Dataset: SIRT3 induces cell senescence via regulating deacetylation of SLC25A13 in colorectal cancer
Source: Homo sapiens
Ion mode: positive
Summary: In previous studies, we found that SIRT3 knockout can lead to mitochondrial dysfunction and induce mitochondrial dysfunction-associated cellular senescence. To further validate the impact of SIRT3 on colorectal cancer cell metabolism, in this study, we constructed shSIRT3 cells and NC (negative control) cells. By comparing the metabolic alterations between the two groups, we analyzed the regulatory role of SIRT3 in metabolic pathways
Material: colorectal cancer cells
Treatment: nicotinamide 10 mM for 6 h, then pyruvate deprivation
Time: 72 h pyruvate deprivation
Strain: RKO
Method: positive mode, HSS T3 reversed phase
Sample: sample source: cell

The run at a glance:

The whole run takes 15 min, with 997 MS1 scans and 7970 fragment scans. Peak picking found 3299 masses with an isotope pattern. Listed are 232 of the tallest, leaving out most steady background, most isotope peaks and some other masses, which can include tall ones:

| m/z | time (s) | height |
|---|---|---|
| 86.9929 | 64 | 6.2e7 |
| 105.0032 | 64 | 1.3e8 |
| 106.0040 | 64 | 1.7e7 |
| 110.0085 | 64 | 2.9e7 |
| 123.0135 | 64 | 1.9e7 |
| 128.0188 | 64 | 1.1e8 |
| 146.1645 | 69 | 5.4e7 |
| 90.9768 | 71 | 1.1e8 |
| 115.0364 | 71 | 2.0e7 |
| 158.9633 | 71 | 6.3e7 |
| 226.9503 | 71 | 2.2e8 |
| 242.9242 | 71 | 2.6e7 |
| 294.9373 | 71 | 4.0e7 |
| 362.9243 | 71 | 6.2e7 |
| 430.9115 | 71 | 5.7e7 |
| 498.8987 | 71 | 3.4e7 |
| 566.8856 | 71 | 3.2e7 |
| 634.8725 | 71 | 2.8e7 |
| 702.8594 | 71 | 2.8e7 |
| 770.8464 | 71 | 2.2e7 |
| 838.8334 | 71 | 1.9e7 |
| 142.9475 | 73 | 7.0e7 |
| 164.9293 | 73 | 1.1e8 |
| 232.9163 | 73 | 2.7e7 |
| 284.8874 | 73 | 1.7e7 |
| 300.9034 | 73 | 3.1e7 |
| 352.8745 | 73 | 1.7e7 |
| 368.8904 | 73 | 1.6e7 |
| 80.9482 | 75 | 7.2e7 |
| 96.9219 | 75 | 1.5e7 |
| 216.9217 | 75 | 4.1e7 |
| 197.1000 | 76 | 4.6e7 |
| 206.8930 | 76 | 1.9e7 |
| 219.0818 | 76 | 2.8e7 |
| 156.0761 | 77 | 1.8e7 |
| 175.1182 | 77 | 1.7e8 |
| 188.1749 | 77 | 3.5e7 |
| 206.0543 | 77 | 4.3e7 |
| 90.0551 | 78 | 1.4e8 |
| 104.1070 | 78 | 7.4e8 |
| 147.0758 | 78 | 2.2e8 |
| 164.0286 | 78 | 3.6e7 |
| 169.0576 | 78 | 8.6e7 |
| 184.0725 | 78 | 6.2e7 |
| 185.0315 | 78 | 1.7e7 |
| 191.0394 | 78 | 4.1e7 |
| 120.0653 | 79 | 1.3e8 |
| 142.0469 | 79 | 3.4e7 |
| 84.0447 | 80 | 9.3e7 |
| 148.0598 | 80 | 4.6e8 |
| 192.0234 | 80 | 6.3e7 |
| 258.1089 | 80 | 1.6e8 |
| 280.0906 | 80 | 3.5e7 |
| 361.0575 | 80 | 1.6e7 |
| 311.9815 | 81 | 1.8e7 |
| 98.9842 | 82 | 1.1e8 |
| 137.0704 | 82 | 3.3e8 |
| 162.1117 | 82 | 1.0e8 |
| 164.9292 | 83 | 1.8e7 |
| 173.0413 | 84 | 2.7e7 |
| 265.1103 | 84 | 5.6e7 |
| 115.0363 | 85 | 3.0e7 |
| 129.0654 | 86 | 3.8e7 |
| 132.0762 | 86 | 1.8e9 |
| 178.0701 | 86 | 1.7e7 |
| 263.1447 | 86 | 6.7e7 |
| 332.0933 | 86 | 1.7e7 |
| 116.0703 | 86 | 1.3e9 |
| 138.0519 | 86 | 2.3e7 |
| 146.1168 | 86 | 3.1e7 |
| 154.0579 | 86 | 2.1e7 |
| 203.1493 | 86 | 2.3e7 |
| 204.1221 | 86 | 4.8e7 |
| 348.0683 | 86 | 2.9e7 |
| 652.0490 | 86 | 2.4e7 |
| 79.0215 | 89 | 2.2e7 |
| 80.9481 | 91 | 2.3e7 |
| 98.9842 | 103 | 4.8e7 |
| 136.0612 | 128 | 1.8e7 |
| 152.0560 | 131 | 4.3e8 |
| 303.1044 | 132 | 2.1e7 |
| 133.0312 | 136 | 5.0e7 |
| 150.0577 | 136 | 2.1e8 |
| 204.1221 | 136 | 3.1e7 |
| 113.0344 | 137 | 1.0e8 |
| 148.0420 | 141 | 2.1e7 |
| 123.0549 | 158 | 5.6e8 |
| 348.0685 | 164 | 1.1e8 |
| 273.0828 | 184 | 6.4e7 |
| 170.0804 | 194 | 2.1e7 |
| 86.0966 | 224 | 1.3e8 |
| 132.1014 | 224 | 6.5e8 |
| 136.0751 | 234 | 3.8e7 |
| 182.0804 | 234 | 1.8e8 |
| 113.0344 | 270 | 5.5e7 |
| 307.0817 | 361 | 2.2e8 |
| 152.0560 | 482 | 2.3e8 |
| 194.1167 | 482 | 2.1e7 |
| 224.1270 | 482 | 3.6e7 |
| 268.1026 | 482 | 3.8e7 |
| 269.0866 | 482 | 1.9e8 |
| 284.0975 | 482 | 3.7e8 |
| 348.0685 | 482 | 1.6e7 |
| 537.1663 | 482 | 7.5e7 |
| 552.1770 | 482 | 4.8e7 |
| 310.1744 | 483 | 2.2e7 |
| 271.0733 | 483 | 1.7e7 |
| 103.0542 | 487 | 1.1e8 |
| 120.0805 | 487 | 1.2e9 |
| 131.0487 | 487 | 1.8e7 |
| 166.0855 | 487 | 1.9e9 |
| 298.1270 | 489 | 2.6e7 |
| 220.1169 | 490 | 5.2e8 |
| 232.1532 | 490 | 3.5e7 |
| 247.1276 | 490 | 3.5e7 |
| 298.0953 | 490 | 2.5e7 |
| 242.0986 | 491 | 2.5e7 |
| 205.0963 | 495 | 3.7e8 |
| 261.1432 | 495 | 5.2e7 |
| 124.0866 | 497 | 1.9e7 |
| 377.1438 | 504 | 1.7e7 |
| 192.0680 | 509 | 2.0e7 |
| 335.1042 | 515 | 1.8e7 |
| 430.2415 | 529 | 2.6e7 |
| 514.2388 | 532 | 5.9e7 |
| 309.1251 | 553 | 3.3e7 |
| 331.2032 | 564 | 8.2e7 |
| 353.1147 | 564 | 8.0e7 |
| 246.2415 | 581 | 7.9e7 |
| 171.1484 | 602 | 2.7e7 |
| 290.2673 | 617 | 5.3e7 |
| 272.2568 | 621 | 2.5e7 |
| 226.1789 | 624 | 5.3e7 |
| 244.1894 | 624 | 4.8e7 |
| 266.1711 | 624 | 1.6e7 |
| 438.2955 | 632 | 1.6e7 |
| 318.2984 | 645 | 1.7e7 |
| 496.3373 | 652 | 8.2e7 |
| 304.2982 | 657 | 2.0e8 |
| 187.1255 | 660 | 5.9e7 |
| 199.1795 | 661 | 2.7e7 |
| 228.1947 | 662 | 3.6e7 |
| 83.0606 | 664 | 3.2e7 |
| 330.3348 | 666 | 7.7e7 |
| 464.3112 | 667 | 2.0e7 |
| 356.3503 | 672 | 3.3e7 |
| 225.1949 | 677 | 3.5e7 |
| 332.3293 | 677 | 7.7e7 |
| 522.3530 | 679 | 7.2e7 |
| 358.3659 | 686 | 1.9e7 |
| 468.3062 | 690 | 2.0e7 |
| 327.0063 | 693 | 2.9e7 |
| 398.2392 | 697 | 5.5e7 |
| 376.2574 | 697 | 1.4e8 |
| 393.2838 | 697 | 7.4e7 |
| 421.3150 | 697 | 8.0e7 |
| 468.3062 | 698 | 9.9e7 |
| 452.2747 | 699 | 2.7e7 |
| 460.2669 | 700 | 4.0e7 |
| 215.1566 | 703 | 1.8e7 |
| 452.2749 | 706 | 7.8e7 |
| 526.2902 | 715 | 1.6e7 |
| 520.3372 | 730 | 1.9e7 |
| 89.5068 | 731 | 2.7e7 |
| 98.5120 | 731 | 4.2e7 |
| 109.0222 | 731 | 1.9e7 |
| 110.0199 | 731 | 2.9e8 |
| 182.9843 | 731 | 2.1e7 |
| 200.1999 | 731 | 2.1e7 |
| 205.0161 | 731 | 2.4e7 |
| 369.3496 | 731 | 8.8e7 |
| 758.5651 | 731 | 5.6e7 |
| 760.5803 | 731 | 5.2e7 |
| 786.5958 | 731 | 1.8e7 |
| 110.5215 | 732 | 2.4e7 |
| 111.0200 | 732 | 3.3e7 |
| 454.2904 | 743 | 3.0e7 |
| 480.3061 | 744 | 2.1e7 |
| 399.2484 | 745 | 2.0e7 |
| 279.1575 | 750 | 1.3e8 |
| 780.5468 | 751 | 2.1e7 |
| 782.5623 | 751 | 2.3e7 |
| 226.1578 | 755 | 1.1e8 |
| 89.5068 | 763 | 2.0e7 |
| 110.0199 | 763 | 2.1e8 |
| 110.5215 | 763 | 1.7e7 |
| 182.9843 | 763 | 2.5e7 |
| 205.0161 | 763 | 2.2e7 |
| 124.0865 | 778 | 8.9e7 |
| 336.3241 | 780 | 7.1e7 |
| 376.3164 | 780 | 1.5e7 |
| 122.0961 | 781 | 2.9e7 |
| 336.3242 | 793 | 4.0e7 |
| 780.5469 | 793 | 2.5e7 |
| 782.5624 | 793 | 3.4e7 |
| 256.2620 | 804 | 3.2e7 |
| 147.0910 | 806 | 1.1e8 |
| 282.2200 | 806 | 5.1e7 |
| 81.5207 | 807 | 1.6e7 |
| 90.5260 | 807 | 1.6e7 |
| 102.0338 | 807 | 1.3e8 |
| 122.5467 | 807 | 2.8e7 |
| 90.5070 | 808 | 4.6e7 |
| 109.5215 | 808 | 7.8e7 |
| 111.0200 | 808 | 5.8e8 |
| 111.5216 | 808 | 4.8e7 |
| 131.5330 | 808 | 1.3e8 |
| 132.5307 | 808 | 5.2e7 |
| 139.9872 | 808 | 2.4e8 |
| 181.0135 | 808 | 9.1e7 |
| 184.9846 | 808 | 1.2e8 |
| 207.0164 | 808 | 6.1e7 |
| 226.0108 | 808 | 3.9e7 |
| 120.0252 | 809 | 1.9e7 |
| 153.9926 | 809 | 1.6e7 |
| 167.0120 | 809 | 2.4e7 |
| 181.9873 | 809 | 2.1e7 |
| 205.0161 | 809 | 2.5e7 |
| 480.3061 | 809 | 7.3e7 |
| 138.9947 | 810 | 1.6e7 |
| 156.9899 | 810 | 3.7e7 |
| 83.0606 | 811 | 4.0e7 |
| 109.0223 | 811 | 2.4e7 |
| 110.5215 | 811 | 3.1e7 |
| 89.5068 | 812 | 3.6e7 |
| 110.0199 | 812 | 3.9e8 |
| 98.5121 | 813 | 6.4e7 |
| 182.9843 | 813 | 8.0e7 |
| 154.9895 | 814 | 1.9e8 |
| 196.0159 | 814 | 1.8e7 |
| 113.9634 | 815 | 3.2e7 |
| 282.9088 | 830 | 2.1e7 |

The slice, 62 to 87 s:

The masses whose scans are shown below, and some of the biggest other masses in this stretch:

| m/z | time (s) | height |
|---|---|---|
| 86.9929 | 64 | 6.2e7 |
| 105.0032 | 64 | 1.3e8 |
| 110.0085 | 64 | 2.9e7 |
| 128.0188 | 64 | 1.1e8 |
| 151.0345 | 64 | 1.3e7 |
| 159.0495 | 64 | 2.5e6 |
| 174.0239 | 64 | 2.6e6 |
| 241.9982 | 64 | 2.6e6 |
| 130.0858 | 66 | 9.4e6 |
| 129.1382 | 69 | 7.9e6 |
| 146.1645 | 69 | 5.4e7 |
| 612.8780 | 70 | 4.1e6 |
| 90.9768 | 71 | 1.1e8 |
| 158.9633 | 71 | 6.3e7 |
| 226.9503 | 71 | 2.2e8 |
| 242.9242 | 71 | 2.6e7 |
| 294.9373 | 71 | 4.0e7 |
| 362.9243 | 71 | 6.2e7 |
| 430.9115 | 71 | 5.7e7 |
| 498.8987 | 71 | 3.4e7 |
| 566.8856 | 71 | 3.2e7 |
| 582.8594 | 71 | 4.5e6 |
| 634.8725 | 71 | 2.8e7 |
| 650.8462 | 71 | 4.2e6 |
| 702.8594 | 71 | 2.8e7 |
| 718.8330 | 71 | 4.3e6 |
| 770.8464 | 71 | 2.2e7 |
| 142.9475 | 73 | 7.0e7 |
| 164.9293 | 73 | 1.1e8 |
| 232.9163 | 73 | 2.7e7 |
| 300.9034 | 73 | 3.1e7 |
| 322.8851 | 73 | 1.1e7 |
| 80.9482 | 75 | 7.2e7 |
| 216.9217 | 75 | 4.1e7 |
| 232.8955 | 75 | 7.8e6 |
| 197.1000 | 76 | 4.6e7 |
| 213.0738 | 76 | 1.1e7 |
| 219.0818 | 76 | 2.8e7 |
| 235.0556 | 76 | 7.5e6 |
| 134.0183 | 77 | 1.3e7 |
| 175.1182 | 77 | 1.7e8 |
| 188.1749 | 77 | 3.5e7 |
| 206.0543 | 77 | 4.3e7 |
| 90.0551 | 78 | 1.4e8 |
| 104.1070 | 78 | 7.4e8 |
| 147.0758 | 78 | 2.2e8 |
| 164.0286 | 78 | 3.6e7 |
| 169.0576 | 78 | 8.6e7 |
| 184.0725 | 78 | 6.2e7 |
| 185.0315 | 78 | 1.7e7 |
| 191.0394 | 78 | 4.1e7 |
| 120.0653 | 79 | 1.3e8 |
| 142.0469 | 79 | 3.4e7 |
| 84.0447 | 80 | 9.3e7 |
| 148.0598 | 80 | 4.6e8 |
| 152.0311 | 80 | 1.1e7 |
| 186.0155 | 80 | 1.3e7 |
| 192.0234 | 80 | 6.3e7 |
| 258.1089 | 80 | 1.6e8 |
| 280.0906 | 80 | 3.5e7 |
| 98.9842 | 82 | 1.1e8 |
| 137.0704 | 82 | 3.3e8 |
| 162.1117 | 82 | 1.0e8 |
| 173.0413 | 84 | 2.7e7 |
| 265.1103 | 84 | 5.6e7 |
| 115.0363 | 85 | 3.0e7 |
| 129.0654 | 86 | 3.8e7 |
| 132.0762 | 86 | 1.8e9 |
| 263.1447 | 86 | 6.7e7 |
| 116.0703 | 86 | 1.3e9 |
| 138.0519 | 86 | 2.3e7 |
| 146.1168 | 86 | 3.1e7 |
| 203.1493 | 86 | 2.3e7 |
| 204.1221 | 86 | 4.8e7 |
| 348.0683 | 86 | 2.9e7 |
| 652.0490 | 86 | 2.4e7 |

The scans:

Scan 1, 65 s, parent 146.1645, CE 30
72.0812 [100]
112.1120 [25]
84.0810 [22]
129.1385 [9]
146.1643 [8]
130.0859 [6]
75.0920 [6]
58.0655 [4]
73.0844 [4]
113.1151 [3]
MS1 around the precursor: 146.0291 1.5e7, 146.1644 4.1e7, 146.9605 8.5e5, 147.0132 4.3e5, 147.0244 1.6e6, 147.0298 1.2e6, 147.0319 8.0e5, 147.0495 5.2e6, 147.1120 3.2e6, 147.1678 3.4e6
[M+H]+ of spermidine (C7H19N3); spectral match. NCCCCNCCCN No standard was run, so an isomer is possible. Belongs to Organonitrogen compounds.
Fragment ions: m/z 146.1643 C7H20N3+ precursor | m/z 129.1385 C7H17N2+ loss of NH3 | m/z 75.0920 C3H11N2+ loss of C4H9N | m/z 72.0812 C4H10N+ (*CCCCN) | m/z 58.0655 C3H8N+ loss of C4H12N2

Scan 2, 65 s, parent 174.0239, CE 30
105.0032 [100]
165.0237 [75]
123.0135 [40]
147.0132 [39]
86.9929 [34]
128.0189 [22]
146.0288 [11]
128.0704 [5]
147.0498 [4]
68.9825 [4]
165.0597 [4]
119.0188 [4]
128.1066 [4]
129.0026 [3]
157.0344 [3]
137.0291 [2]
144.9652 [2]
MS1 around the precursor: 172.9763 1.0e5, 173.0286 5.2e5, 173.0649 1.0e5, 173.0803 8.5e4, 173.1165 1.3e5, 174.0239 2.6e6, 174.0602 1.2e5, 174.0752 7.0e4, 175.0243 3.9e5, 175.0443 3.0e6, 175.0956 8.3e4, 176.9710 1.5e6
Precursor loses HCN to 147.0132, CO to 146.0288, CH2O2 to 128.0189. No confident formula. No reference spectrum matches.

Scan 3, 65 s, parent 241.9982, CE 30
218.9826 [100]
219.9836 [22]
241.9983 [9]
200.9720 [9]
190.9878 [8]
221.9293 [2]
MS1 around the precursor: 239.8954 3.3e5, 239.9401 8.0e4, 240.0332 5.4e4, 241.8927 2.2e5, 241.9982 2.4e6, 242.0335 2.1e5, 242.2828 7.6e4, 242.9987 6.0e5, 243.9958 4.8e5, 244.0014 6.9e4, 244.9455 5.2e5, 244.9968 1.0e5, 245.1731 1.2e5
Likely inorganic or metal-containing ion.

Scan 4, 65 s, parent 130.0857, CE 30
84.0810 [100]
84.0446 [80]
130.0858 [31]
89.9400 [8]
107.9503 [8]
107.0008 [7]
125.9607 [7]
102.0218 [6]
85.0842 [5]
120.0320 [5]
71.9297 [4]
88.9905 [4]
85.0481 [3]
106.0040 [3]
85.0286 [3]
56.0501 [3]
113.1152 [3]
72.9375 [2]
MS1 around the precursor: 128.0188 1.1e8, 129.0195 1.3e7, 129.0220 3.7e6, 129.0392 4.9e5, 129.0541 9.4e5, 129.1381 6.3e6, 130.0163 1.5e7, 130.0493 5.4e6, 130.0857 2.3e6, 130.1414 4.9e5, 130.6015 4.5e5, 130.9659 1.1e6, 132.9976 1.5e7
Ion formula C6H12NO2+; adduct and structure open. A better scan would help confirm this. The spectrum may be mixed.
Fragment ions: m/z 130.0858 C6H12NO2+ precursor | m/z 84.0810 C5H10N+ loss of CH2O2 | m/z 84.0446 C4H6NO+ loss of C2H6O

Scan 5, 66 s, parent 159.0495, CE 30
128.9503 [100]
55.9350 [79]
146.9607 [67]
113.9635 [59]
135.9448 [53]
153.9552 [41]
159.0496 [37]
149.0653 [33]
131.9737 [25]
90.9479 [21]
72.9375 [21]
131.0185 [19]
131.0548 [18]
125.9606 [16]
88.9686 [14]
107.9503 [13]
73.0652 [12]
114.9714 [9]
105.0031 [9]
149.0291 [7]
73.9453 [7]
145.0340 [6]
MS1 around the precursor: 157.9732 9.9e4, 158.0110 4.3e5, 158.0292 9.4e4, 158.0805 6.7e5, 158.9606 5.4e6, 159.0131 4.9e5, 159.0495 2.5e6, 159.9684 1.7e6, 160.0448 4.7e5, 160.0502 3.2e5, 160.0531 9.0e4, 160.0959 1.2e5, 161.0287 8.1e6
By mass alone: 73.0652 C4H9O+. No confident formula. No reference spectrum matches. The spectrum may be mixed.

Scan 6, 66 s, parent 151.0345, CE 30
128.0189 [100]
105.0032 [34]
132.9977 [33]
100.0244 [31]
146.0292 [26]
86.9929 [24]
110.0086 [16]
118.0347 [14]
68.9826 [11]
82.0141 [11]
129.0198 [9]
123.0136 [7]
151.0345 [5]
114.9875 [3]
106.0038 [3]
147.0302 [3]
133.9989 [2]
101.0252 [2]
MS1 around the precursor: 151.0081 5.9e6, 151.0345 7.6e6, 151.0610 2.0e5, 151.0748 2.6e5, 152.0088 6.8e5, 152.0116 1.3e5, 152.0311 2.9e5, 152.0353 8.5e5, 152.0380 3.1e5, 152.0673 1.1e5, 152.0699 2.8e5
Reads as magnesium adduct ion (MgC5H7N2O2+).

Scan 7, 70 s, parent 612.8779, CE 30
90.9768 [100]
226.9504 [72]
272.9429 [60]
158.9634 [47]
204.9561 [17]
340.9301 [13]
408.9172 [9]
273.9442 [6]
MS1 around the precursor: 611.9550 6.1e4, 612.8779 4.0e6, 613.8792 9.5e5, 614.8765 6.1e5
Likely inorganic or metal-containing ion.

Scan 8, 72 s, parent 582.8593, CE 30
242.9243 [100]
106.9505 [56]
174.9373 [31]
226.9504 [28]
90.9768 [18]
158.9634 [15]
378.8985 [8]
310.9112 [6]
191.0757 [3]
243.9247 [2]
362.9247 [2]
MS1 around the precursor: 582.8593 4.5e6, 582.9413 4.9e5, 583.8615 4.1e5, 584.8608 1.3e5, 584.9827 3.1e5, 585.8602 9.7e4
Likely inorganic or metal-containing ion.

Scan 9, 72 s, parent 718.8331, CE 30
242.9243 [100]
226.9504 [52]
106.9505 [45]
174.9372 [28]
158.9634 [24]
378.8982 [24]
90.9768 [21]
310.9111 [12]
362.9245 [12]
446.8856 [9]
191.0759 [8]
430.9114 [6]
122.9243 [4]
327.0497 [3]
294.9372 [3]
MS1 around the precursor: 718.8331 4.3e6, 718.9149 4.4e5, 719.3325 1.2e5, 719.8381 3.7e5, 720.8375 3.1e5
Reads as salt cluster ion (C10H10O20Na10K+).

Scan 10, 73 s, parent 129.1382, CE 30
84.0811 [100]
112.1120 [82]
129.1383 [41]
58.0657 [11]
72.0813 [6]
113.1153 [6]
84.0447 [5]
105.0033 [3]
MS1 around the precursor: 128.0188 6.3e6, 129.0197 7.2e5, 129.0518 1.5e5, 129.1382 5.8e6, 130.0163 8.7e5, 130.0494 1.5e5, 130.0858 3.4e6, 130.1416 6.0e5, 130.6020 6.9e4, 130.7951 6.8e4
Appears at about the same time as scan 1, and the two masses fit one molecule, C7H19N3, as [M+H]+ there and [M+H-NH3]+ here. That would make the ion C7H17N2+.
Fragment ions: m/z 129.1383 C7H17N2+ precursor | m/z 112.1120 C7H14N+ loss of NH3 | m/z 84.0811 C5H10N+ loss of C2H7N | m/z 72.0813 C4H10N+ loss of C3H7N | m/z 58.0657 C3H8N+ loss of C4H9N
Chance of each structure for C7H16N2 [M+H]+: 3-pyrrolidin-1-ylpropan-1-amine, NCCCN1CCCC1 0.38 | something else 0.62

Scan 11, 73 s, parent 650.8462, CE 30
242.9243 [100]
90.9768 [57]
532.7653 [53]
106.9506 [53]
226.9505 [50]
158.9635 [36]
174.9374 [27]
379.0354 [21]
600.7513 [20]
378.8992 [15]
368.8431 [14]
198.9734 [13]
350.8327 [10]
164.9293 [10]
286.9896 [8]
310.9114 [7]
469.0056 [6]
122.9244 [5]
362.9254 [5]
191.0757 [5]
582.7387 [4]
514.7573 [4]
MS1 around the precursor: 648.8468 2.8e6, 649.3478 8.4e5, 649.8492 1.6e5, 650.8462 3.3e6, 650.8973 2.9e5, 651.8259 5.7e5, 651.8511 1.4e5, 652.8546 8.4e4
Likely inorganic or metal-containing ion.

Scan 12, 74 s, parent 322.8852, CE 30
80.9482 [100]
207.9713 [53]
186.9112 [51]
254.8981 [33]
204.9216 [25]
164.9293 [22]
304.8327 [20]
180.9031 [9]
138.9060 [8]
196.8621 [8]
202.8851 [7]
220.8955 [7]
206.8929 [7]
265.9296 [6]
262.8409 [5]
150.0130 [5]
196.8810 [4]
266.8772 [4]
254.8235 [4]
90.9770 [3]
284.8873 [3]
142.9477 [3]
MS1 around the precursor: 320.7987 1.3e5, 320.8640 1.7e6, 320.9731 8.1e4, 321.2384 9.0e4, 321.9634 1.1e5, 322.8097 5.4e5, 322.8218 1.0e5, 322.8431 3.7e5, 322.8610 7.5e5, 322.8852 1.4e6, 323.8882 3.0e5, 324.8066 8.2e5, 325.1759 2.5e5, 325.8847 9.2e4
Likely inorganic or metal-containing ion. The spectrum may be mixed.

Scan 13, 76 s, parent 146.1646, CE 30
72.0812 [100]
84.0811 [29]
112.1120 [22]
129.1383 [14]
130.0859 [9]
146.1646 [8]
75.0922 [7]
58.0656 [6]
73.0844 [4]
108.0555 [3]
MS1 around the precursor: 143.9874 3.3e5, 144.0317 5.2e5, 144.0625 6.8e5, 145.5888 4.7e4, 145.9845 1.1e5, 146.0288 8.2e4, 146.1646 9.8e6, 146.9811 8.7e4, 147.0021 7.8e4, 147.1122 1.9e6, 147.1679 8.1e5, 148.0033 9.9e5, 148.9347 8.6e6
Putatively spermidine (C7H19N3, [M+H]+): N(CCCN)CCCCN.
Fragment ions: m/z 146.1646 C7H20N3+ precursor | m/z 129.1383 C7H17N2+ loss of NH3 | m/z 75.0922 C3H11N2+ loss of C4H9N | m/z 72.0812 C4H10N+ (*CCCCN) | m/z 58.0656 C3H8N+ loss of C4H12N2

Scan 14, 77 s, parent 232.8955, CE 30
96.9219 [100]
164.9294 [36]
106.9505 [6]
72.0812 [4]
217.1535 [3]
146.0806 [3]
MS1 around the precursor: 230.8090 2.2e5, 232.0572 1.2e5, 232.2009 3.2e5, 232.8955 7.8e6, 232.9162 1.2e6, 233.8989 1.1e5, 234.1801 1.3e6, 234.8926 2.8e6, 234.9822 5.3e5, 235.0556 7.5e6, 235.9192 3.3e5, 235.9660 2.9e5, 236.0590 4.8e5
Reads as salt cluster ion (C2O2ClF3Na2K+).

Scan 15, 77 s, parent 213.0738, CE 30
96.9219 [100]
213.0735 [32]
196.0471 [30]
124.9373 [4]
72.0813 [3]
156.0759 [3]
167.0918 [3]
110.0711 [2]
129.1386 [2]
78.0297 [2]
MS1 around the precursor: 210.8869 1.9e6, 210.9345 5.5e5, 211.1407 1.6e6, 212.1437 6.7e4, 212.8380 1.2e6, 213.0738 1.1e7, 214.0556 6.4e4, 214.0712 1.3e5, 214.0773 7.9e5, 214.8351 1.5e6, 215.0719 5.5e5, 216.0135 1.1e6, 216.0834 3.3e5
Ion formula C6H14KN4O2+; adduct and structure open. This ion alone may not settle the call. Some main peaks are unassigned, so the spectrum may be mixed.

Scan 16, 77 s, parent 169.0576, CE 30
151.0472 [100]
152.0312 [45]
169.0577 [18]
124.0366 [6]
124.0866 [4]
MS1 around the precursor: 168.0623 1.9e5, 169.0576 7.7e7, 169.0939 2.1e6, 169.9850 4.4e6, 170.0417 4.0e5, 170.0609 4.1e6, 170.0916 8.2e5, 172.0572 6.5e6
Glutamine, NC(=O)CCC(N)C(=O)O; C5H10N2O3, [M+Na]+. No standard was run. Class: Carboxylic acids and derivatives.
Fragment ions: m/z 169.0577 C5H10N2NaO3+ precursor | m/z 152.0312 C5H7NNaO3+ loss of NH3 | m/z 151.0472 C5H8N2NaO2+ loss of H2O | m/z 124.0366 C4H7NNaO2+ loss of CH3NO
Chance of each structure for C5H10N2O3 [M+Na]+: Glutamine, NC(=O)CCC(N)C(=O)O 0.94 | something else 0.06

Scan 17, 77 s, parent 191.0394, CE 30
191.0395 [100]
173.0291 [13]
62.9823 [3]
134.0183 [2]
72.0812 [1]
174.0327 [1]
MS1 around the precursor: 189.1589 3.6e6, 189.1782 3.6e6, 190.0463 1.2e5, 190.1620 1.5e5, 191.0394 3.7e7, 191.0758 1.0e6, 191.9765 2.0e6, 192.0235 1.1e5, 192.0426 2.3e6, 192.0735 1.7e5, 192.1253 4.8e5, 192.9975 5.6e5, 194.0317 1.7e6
Elutes with scan 16, and the two masses fit one molecule, C5H10N2O3, as [M+Na]+ there and [M+2Na-H]+ here. Going by this scan only: Precursor loses H2O to 173.0291. No confident formula. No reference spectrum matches.

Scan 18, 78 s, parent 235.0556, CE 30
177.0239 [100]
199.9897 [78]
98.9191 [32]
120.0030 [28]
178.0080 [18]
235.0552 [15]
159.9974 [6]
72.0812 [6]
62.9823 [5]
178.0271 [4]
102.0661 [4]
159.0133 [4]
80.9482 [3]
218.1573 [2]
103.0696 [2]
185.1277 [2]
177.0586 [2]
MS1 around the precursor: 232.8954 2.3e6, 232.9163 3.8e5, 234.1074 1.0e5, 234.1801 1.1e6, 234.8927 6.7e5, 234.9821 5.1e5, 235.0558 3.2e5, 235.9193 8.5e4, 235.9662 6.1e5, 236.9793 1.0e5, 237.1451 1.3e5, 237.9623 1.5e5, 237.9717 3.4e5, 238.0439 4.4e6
Ion formula C6H13KN4NaO2+; adduct and structure open. This ion alone may not settle the call. Some main peaks are unassigned, so the spectrum may be mixed. The spectrum may be mixed.

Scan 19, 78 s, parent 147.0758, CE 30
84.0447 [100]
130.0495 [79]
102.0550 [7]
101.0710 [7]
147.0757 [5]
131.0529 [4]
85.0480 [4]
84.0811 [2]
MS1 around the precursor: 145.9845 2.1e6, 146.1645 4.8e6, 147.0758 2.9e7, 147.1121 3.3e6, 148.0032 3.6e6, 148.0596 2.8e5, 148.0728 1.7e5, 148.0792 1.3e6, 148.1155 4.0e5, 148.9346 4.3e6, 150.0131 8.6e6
Appears at about the same time as scan 16, and together they fit one molecule, C5H10N2O3, as [M+Na]+ there and [M+H]+ here. [M+H]+, C5H10N2O3, N=C(O)CCC(N)C(=O)O, Glutamine [level 2]. Belongs to Organic acids and derivatives > Carboxylic acids and derivatives.
Fragment ions: m/z 147.0757 C5H11N2O3+ precursor | m/z 130.0495 C5H8NO3+ loss of NH3 | m/z 102.0550 C4H8NO2+ loss of CH3NO | m/z 101.0710 C4H9N2O+ loss of CH2O2 | m/z 84.0447 C4H6NO+ loss of CH5NO2

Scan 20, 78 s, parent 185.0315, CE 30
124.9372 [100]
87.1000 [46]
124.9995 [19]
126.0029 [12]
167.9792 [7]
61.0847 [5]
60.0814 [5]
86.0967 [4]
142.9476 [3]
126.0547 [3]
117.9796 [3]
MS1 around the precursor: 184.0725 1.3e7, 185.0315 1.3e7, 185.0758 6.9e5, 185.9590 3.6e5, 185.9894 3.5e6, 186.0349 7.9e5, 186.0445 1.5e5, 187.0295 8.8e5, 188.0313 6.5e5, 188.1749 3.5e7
Appears at about the same time as scan 16, and together they fit one molecule, C5H10N2O3, as [M+Na]+ there and [M+K]+ here. So this ion is probably C5H10KN2O3+.

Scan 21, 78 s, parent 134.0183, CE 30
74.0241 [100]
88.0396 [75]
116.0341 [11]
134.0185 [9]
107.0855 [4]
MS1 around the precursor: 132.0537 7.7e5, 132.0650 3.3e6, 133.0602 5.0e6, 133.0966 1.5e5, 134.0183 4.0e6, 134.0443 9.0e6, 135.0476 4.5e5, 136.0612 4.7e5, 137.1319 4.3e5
No confident formula. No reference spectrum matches. The spectrum may be mixed.

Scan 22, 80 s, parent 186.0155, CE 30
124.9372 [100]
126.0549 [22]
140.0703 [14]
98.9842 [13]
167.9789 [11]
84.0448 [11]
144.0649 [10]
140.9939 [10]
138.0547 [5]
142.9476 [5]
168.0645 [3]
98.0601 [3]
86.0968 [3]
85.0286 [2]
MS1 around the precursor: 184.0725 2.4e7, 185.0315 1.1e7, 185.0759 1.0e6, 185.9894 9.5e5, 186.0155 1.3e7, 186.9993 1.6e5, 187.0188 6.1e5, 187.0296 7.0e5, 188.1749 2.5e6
Ion formula C5H9KNO4+; adduct and structure open. This ion alone may not settle the call. Some main peaks are unassigned, so the spectrum may be mixed.

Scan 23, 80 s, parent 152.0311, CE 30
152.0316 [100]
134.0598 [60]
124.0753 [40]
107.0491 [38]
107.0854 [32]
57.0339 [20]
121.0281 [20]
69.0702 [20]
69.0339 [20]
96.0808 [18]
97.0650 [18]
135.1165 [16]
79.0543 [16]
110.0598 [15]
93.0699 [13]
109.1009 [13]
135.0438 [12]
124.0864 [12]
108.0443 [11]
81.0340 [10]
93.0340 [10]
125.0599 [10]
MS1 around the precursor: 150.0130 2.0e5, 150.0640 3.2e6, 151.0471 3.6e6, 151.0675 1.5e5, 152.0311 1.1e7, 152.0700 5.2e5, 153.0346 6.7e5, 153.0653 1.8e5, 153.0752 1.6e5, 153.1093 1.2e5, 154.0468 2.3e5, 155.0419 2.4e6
Ion formula C5H7NNaO3+; adduct and structure open. This ion alone may not settle the call.

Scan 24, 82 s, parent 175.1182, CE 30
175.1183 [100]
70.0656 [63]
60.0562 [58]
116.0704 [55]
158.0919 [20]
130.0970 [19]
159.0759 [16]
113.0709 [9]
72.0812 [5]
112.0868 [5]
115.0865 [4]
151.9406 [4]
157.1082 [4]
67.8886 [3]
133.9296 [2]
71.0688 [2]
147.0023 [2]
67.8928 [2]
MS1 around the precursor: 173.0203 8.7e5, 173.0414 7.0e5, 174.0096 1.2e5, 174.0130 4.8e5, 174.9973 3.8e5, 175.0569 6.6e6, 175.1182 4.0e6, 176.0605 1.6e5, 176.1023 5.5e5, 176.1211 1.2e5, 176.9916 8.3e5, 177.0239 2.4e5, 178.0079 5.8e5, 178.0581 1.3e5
Elutes with scan 15, and the two masses fit one molecule, C6H14N4O2, as [M+K]+ there and [M+H]+ here. C6H14N4O2, seen as [M+H]+. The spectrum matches Arginine, N=C(N)NCCCC(N)C(=O)O (MSI level 2). Class: Organic acids and derivatives > Carboxylic acids and derivatives.
Fragment ions: m/z 175.1183 C6H15N4O2+ precursor | m/z 158.0919 C6H12N3O2+ loss of NH3 | m/z 157.1082 C6H13N4O+ loss of H2O | m/z 130.0970 C5H12N3O+ loss of CH3NO | m/z 116.0704 C5H10NO2+ (*CCCC(N)C(=O)O) | m/z 115.0865 C5H11N2O+ loss of CH4N2O | m/z 113.0709 C5H9N2O+ loss of CH6N2O | m/z 112.0868 C5H10N3+ loss of CH5NO2 | m/z 72.0812 C4H10N+ | m/z 70.0656 C4H8N+

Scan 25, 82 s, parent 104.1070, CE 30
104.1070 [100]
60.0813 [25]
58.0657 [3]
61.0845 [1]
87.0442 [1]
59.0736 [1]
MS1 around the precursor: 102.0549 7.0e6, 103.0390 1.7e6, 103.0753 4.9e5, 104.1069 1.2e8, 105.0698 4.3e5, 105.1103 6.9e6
Ion formula C5H14NO+; adduct and structure open. Class: Organonitrogen compounds. Possibly formed in the source.
Fragment ions: m/z 104.1070 C5H14NO+ precursor | m/z 60.0813 C3H10N+ loss of C2H4O | m/z 58.0657 C3H8N+ loss of C2H6O

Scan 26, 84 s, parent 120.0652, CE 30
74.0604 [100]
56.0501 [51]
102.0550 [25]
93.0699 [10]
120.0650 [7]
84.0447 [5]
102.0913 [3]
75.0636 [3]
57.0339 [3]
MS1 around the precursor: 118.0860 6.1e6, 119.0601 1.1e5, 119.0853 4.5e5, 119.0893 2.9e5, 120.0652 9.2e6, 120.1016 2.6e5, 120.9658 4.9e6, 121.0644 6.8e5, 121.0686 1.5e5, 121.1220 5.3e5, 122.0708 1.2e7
C4H10NO3+; most likely C4H9NO3 as [M+H]+. No structure assigned. Class: Carboxylic acids and derivatives.
Fragment ions: m/z 120.0650 C4H10NO3+ precursor | m/z 102.0550 C4H8NO2+ loss of H2O | m/z 84.0447 C4H6NO+ loss of 2 H2O | m/z 74.0604 C3H8NO+ loss of CH2O2 | m/z 56.0501 C3H6N+ loss of CH2O2 + H2O
Chance of each structure for C4H9NO3 [M+H]+: threonine, CC(O)C(N)C(=O)O 0.16 | something else 0.84

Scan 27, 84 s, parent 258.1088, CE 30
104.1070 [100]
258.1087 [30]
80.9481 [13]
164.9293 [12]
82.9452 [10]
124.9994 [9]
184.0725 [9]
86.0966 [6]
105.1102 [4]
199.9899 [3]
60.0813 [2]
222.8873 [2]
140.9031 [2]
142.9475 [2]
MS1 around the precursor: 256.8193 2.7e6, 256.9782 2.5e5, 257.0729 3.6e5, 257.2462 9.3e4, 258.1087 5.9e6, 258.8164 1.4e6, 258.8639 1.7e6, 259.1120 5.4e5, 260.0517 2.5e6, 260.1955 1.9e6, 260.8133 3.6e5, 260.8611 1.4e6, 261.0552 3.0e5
Ion formula C8H21NO6P+; adduct and structure open. Class: Glycerophospholipids.
Fragment ions: m/z 258.1087 C8H21NO6P+ precursor | m/z 184.0725 C5H15NO4P+ loss of C3H6O2 | m/z 124.9994 C2H6O4P+ | m/z 104.1070 C5H14NO+ | m/z 86.0966 C5H12N+

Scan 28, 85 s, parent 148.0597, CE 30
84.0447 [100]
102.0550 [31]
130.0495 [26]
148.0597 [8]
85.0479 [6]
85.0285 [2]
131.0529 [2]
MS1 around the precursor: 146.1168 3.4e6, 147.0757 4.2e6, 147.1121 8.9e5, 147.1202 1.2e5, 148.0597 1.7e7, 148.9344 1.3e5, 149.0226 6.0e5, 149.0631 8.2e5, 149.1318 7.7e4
Elutes with scan 22, and the two masses fit one molecule, C5H9NO4, as [M+K]+ there and [M+H]+ here. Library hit: glutamic acid; C5H9NO4; [M+H]+; NC(CCC(=O)O)C(=O)O. Compound class: Carboxylic acids and derivatives.
Fragment ions: m/z 148.0597 C5H10NO4+ precursor | m/z 130.0495 C5H8NO3+ loss of H2O | m/z 102.0550 C4H8NO2+ loss of CH2O2 | m/z 85.0285 C4H5O2+ loss of CH5NO2 | m/z 84.0447 C4H6NO+ loss of CH2O2 + H2O

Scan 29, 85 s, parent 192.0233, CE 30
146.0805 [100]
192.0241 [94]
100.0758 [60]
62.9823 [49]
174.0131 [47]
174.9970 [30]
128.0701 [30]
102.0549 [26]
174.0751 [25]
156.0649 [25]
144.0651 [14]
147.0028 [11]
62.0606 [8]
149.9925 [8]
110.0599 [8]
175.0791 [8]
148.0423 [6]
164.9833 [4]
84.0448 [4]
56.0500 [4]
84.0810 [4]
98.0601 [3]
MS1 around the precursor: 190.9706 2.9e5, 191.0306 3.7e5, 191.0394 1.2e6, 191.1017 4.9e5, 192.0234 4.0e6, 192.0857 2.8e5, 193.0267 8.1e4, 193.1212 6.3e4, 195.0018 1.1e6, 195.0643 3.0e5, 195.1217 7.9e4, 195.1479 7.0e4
Comes out with scan 28, and the two masses fit one molecule, C5H9NO4, as [M+H]+ there and [M+2Na-H]+ here. Going by this scan only: Precursor loses NH3 to 174.9970, H2O to 174.0131, CH3NO to 147.0028, C5H7NO3 to 62.9823. No confident formula. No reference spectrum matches.

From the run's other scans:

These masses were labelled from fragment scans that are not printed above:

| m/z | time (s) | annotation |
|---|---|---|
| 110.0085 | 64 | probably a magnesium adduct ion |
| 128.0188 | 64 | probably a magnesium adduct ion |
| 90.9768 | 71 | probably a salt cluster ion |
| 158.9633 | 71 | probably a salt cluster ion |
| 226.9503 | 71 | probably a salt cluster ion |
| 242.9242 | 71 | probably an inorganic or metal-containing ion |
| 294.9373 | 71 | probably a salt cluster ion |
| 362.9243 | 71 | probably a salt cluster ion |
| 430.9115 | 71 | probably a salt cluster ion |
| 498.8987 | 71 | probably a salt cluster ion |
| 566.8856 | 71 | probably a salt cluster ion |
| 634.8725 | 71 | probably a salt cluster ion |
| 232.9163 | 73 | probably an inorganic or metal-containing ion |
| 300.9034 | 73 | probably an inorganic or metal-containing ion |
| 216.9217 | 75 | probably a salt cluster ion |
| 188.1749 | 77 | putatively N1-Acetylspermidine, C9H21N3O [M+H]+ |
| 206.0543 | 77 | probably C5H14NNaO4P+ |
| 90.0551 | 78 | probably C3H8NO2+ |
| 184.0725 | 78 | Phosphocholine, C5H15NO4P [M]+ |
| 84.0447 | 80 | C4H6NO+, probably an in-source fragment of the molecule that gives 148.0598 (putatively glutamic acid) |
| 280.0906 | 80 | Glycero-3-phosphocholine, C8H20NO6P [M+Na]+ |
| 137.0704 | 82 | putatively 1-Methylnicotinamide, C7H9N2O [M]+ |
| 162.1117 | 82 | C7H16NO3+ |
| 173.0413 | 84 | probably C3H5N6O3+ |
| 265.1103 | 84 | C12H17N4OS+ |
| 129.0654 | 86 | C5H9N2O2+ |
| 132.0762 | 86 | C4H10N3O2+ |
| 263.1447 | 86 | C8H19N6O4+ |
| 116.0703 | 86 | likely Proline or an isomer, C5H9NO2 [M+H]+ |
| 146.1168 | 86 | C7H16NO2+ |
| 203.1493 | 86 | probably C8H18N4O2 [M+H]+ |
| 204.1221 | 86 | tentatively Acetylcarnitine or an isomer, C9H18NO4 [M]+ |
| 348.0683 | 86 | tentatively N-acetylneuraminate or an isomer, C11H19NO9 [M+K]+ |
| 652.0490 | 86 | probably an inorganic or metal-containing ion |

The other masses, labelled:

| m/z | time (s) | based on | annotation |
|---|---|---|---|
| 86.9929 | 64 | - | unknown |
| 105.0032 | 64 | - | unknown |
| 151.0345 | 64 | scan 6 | probably a magnesium adduct ion |
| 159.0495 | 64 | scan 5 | unknown |
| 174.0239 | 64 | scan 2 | unknown |
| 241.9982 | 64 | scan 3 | probably an inorganic or metal-containing ion |
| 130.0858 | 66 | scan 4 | probably C6H12NO2+ (the spectrum may be mixed) |
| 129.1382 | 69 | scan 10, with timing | probably [M+H-NH3]+ of the molecule that gives 146.1645 (putatively spermidine) |
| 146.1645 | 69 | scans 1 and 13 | putatively spermidine, C7H19N3 [M+H]+ |
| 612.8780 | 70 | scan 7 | probably an inorganic or metal-containing ion |
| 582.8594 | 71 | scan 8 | probably an inorganic or metal-containing ion |
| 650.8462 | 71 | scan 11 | probably an inorganic or metal-containing ion |
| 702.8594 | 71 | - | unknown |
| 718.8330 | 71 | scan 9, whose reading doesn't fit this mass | unknown |
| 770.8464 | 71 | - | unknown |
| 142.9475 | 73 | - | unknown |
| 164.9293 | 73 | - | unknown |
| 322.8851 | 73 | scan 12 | probably an inorganic or metal-containing ion |
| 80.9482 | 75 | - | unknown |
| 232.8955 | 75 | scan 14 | probably a salt cluster ion |
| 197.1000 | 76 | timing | probably [M+Na]+ of the molecule that gives 175.1182 (putatively Arginine) |
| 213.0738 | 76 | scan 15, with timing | probably [M+K]+ of the molecule that gives 175.1182 (putatively Arginine) |
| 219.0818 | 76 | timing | probably [M+2Na-H]+ of the molecule that gives 175.1182 (putatively Arginine) |
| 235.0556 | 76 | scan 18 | probably C6H13KN4NaO2+ (the spectrum may be mixed) |
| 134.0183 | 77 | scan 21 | unknown |
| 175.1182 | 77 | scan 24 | putatively Arginine, C6H14N4O2 [M+H]+ |
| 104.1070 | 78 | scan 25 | C5H14NO+ |
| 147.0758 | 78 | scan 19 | putatively Glutamine, C5H10N2O3 [M+H]+ |
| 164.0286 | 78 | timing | probably [M+2Na-H]+ of the molecule that gives 120.0653 (C4H9NO3) |
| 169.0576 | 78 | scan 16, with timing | probably [M+Na]+ of the molecule that gives 147.0758 (putatively Glutamine) |
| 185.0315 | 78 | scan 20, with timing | probably [M+K]+ of the molecule that gives 147.0758 (putatively Glutamine) |
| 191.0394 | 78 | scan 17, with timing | probably [M+2Na-H]+ of the molecule that gives 147.0758 (putatively Glutamine) |
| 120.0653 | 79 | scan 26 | probably C4H9NO3 [M+H]+ |
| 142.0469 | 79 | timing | probably [M+Na]+ of the molecule that gives 120.0653 (C4H9NO3) |
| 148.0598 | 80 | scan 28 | putatively glutamic acid, C5H9NO4 [M+H]+ |
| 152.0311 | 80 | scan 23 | probably C5H7NNaO3+ |
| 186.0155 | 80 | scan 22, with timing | probably [M+K]+ of the molecule that gives 148.0598 (putatively glutamic acid) |
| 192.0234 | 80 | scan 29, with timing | probably [M+2Na-H]+ of the molecule that gives 148.0598 (putatively glutamic acid) |
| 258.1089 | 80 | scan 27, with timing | probably [M+H]+ of the molecule that gives 280.0906 (Glycero-3-phosphocholine) |
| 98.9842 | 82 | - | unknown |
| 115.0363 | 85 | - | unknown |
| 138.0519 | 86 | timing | probably [M+Na]+ of the molecule that gives 116.0703 (likely Proline or an isomer) |

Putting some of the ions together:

- At 69 s, 2 masses probably come from one molecule, putatively spermidine (C7H19N3): 146.1645 [M+H]+ and 129.1382 [M+H-NH3]+.
- At 77 s, 4 masses probably come from one molecule, putatively Arginine (C6H14N4O2): 175.1182 [M+H]+, 197.1000 [M+Na]+, 213.0738 [M+K]+ and 219.0818 [M+2Na-H]+.
- At 78 s, 4 masses probably come from one molecule, putatively Glutamine (C5H10N2O3): 147.0758 [M+H]+, 169.0576 [M+Na]+, 185.0315 [M+K]+ and 191.0394 [M+2Na-H]+.
- At 79 s, 3 masses probably come from one molecule, C4H9NO3: 120.0653 [M+H]+, 142.0469 [M+Na]+ and 164.0286 [M+2Na-H]+.
- At 80 s, 4 masses probably come from one molecule, putatively glutamic acid (C5H9NO4): 148.0598 [M+H]+, 186.0155 [M+K]+, 192.0234 [M+2Na-H]+ and 84.0447 fragment.
- At 80 s, 2 masses probably come from one molecule, Glycero-3-phosphocholine (C8H20NO6P): 280.0906 [M+Na]+ and 258.1089 [M+H]+.
- At 86 s, 2 masses probably come from one molecule, likely Proline or an isomer (C5H9NO2): 116.0703 [M+H]+ and 138.0519 [M+Na]+.